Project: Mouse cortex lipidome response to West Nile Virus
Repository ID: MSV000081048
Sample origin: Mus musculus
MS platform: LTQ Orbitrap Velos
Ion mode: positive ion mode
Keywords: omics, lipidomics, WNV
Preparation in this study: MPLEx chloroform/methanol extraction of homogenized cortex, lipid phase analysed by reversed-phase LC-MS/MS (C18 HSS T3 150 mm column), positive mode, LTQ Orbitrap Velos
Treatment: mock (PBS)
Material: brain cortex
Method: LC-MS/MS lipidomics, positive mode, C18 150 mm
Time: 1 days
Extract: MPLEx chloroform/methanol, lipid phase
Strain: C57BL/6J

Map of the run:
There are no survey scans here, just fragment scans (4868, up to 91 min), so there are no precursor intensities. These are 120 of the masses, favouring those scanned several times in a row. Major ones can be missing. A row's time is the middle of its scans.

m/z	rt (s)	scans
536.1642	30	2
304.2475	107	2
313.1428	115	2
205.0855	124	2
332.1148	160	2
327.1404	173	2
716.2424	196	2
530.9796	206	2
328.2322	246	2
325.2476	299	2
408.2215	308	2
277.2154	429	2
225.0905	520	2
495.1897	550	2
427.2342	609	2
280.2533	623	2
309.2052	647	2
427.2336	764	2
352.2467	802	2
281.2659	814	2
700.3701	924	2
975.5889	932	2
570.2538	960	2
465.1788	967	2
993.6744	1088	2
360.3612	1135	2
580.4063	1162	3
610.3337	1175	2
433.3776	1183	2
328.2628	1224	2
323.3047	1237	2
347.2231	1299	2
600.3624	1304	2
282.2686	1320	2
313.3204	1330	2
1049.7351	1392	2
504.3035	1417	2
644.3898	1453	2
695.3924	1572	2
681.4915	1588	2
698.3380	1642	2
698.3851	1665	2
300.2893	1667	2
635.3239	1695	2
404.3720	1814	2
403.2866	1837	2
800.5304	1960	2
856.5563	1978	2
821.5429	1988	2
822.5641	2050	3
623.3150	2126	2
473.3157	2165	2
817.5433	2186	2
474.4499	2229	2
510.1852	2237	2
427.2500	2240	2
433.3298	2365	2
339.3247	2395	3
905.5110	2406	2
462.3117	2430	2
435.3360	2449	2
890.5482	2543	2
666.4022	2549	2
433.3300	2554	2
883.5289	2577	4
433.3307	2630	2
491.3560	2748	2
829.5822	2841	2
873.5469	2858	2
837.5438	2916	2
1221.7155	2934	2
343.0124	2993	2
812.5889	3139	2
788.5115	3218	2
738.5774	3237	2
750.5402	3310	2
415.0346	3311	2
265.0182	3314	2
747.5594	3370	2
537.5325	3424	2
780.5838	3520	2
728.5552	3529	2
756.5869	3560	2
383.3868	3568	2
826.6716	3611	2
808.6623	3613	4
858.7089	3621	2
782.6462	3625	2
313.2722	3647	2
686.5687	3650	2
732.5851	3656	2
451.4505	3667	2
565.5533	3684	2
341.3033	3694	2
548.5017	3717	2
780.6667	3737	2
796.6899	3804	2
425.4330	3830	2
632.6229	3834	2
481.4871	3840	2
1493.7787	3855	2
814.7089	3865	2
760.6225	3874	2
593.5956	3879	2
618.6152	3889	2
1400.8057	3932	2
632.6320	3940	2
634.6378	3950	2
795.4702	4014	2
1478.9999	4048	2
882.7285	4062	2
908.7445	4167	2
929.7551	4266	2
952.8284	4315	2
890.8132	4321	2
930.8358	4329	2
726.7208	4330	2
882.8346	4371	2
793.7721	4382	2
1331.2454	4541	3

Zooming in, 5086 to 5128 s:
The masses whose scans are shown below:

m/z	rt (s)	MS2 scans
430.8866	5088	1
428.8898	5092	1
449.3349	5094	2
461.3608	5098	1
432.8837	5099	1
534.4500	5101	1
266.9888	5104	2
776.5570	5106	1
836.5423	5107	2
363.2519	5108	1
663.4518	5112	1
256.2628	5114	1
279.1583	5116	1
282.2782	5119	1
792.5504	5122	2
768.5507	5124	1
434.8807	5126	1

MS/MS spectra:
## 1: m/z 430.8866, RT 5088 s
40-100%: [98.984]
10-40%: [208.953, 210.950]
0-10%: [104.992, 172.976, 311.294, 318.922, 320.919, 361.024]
Reads as inorganic or metal-containing ion.

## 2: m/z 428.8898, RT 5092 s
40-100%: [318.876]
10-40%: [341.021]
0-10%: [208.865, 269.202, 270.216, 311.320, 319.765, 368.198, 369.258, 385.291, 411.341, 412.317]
Tentative composition C9H16Cl6O4P+. This scan alone may not settle the call.

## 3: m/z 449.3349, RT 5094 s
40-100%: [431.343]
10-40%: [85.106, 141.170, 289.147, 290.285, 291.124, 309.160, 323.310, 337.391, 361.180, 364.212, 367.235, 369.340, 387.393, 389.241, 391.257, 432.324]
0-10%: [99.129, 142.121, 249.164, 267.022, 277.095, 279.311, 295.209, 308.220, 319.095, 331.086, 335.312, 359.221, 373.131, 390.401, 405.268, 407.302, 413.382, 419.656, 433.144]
Tentative composition C26H45N2O4+. This scan alone may not settle the call.

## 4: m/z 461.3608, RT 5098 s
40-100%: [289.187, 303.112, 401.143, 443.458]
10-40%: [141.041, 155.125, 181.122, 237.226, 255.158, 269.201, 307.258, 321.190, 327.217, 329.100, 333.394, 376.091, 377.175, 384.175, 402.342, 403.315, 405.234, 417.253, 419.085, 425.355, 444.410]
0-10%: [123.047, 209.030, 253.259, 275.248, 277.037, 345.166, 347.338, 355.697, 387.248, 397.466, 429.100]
Tentative composition C29H49O4+. This scan alone may not settle the call. Much of the strong signal is not assigned to this ion.

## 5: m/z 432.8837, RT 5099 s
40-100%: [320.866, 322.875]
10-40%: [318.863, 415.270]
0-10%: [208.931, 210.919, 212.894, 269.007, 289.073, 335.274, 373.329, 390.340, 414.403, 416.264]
Reads as inorganic or metal-containing ion. This scan alone may not settle the call.

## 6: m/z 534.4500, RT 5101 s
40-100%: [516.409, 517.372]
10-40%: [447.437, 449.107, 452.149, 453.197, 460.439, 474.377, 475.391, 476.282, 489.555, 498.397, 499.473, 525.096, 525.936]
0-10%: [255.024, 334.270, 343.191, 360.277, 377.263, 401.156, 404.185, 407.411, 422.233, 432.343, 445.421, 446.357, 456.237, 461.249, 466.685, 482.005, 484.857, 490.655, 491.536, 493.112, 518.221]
Tentative composition C33H60NO4+. This scan alone may not settle the call. Much of the strong signal is not assigned to this ion.

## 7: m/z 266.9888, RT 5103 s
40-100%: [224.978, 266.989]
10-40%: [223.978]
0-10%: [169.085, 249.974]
Reads as inorganic or metal-containing ion.

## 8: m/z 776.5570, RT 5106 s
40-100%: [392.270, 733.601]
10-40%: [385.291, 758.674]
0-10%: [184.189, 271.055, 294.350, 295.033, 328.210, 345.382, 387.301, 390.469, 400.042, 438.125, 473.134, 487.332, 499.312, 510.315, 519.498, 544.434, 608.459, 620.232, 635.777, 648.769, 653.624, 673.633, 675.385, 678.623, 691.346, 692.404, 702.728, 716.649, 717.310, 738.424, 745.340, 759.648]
A weak lead: PE 40:5, C45H80NO8P, [M+H-H2O]+.

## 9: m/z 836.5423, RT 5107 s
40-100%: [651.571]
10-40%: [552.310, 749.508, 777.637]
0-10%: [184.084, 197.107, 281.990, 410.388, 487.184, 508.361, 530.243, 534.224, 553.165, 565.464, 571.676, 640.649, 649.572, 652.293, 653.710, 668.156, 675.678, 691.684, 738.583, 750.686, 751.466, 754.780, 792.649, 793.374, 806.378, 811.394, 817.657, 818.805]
A weak lead: PS 40:6, C46H78NO10P, [M+H]+. This scan alone may not settle the call.
Annotated peaks: 751.466 C45H68O7P+; 749.508 C43H74O8P+; 651.571 C44H75O3+; 552.310 C29H47NO7P+; 508.361 C29H50NO6+

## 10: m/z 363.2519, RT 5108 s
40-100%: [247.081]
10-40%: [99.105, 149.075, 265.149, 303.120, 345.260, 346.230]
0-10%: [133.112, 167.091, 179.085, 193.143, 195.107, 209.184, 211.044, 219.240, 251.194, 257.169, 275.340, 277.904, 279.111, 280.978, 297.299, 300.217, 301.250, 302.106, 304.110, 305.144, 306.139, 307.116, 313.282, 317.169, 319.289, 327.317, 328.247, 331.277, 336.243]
Tentative composition C22H35O4+. This scan alone may not settle the call. Much of the strong signal is not assigned to this ion.

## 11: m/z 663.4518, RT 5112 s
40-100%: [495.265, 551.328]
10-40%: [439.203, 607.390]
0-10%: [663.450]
[M+H]+ of C42H63O4P, probably Tris(2,4-di-tert-butylphenyl)phosphate, CC(C)(C)c1ccc(OP(=O)(Oc2ccc(C(C)(C)C)cc2C(C)(C)C)Oc2ccc(C(C)(C)C)cc2C(C)(C)C)c(C(C)(C)C)c1. Class: Organic phosphoric acids and derivatives.
Candidates for C42H63O4P [M+H]+, with the chance of each: 0.80 Tris(2,4-di-tert-butylphenyl)phosphate, CC(C)(C)c1ccc(OP(=O)(Oc2ccc(C(C)(C)C)cc2C(C)(C)C)Oc2ccc(C(C)(C)C)cc2C(C)(C)C)c(C(C)(C)C)c1; 0.04 tris(3,5-ditert-butylphenyl) phosphate, CC(C)(C)c1cc(OP(=O)(Oc2cc(C(C)(C)C)cc(C(C)(C)C)c2)Oc2cc(C(C)(C)C)cc(C(C)(C)C)c2)cc(C(C)(C)C)c1; 0.16 something else
Annotated peaks: 663.450 precursor; 607.390 C38H56O4P+; 551.328 C34H48O4P+; 495.265 C30H40O4P+; 439.203 C26H32O4P+

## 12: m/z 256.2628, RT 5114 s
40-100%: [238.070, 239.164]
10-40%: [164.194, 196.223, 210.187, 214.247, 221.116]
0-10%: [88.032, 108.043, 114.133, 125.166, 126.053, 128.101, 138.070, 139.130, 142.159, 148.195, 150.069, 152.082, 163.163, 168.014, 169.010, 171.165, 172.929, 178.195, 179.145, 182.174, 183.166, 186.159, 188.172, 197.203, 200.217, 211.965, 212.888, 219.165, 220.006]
Tentative composition C16H34NO+. Much of the strong signal is not assigned to this ion.

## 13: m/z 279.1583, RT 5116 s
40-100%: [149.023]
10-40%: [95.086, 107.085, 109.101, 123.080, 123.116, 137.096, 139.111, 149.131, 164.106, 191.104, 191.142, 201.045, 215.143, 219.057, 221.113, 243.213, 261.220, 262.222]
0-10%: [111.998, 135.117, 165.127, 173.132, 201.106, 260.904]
Likely formula C16H22O4 ([M+H]+, ion C16H23O4+). Class: Benzene and substituted derivatives.
Annotated peaks: 215.143 C15H19O+; 173.132 C13H17+; 165.127 C11H17O+; 149.023 C8H5O3+; 139.111 C9H15O+; 137.096 C9H13O+; 135.117 C10H15+; 123.116 C9H15+; 123.080 C8H11O+; 109.101 C8H13+; 107.085 C8H11+; 95.086 C7H11+

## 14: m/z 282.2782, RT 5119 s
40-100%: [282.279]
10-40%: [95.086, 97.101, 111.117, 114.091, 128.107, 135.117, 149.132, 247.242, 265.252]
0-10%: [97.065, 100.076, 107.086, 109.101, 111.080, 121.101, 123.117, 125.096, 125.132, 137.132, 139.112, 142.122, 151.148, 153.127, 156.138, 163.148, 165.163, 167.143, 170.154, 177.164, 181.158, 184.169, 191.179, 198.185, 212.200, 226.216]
A weak lead: FA 18:1 amide, C18H35NO, [M+H]+.
Annotated peaks: 282.279 precursor; 265.252 C18H33O+; 247.242 C18H31+; 226.216 C14H28NO+; 212.200 C13H26NO+; 198.185 C12H24NO+; 184.169 C11H22NO+; 181.158 C12H21O+; 170.154 C10H20NO+; 167.143 C11H19O+; 165.163 C12H21+; 156.138 C9H18NO+; 153.127 C10H17O+; 151.148 C11H19+; 149.132 C11H17+; 142.122 C8H16NO+; 139.112 C9H15O+; 137.132 C10H17+; 135.117 C10H15+; 128.107 C7H14NO+; 125.132 C9H17+; 125.096 C8H13O+; 123.117 C9H15+; 121.101 C9H13+; 114.091 C6H12NO+; 111.117 C8H15+; 111.080 C7H11O+; 109.101 C8H13+; 107.086 C8H11+; 100.076 C5H10NO+; 97.101 C7H13+; 97.065 C6H9O+; 95.086 C7H11+

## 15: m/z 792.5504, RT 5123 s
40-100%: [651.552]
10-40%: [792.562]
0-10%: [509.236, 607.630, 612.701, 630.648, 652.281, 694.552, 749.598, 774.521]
Tentative composition C45H79NO8P+.

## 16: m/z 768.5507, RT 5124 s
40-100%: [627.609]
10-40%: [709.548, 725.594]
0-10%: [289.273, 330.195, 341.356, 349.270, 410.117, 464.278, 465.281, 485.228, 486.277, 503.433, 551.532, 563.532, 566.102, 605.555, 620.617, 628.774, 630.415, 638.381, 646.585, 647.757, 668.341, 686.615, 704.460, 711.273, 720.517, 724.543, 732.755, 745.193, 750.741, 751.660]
Tentative composition C43H79NO8P+. This scan alone may not settle the call. Much of the strong signal is not assigned to this ion.

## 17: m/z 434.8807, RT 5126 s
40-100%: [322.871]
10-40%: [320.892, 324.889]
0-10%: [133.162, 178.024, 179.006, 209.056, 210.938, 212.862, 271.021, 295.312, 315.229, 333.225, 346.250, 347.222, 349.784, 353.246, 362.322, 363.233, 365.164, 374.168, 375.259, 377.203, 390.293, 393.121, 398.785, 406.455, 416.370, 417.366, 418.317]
Reads as inorganic or metal-containing ion. This scan alone may not settle the call.

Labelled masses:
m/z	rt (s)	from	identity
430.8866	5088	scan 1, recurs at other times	probably an inorganic or metal-containing ion (perhaps background, or a peak's tail)
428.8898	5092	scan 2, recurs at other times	tentatively C9H16Cl6O4P+ (perhaps background, or a peak's tail)
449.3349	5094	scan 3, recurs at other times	tentatively C26H45N2O4+ (perhaps background, or a peak's tail)
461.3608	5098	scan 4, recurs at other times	tentatively C29H49O4+ (the spectrum may be mixed) (perhaps background, or a peak's tail)
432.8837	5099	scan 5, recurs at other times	probably an inorganic or metal-containing ion (perhaps background, or a peak's tail)
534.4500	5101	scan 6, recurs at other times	tentatively C33H60NO4+ (the spectrum may be mixed) (perhaps background, or a peak's tail)
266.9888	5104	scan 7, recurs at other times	probably an inorganic or metal-containing ion (perhaps background, or a peak's tail)
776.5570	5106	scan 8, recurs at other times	tentatively PE 40:5, C45H80NO8P [M+H-H2O]+ (perhaps background, or a peak's tail)
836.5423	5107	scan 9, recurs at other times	tentatively PS 40:6, C46H78NO10P [M+H]+ (perhaps background, or a peak's tail)
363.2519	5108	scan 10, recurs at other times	tentatively C22H35O4+ (the spectrum may be mixed) (perhaps background, or a peak's tail)
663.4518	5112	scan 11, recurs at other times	likely Tris(2,4-di-tert-butylphenyl)phosphate, C42H63O4P [M+H]+, usually a lab contaminant (perhaps background, or a peak's tail)
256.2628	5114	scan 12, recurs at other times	tentatively C16H34NO+ (the spectrum may be mixed) (perhaps background, or a peak's tail)
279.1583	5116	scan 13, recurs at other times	probably C16H22O4 [M+H]+ (perhaps background, or a peak's tail)
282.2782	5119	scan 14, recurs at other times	tentatively FA 18:1 amide, C18H35NO [M+H]+, usually a lab contaminant (perhaps background, or a peak's tail)
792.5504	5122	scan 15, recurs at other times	tentatively C45H79NO8P+ (perhaps background, or a peak's tail)
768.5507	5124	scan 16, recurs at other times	tentatively C43H79NO8P+ (the spectrum may be mixed) (perhaps background, or a peak's tail)
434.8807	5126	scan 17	probably an inorganic or metal-containing ion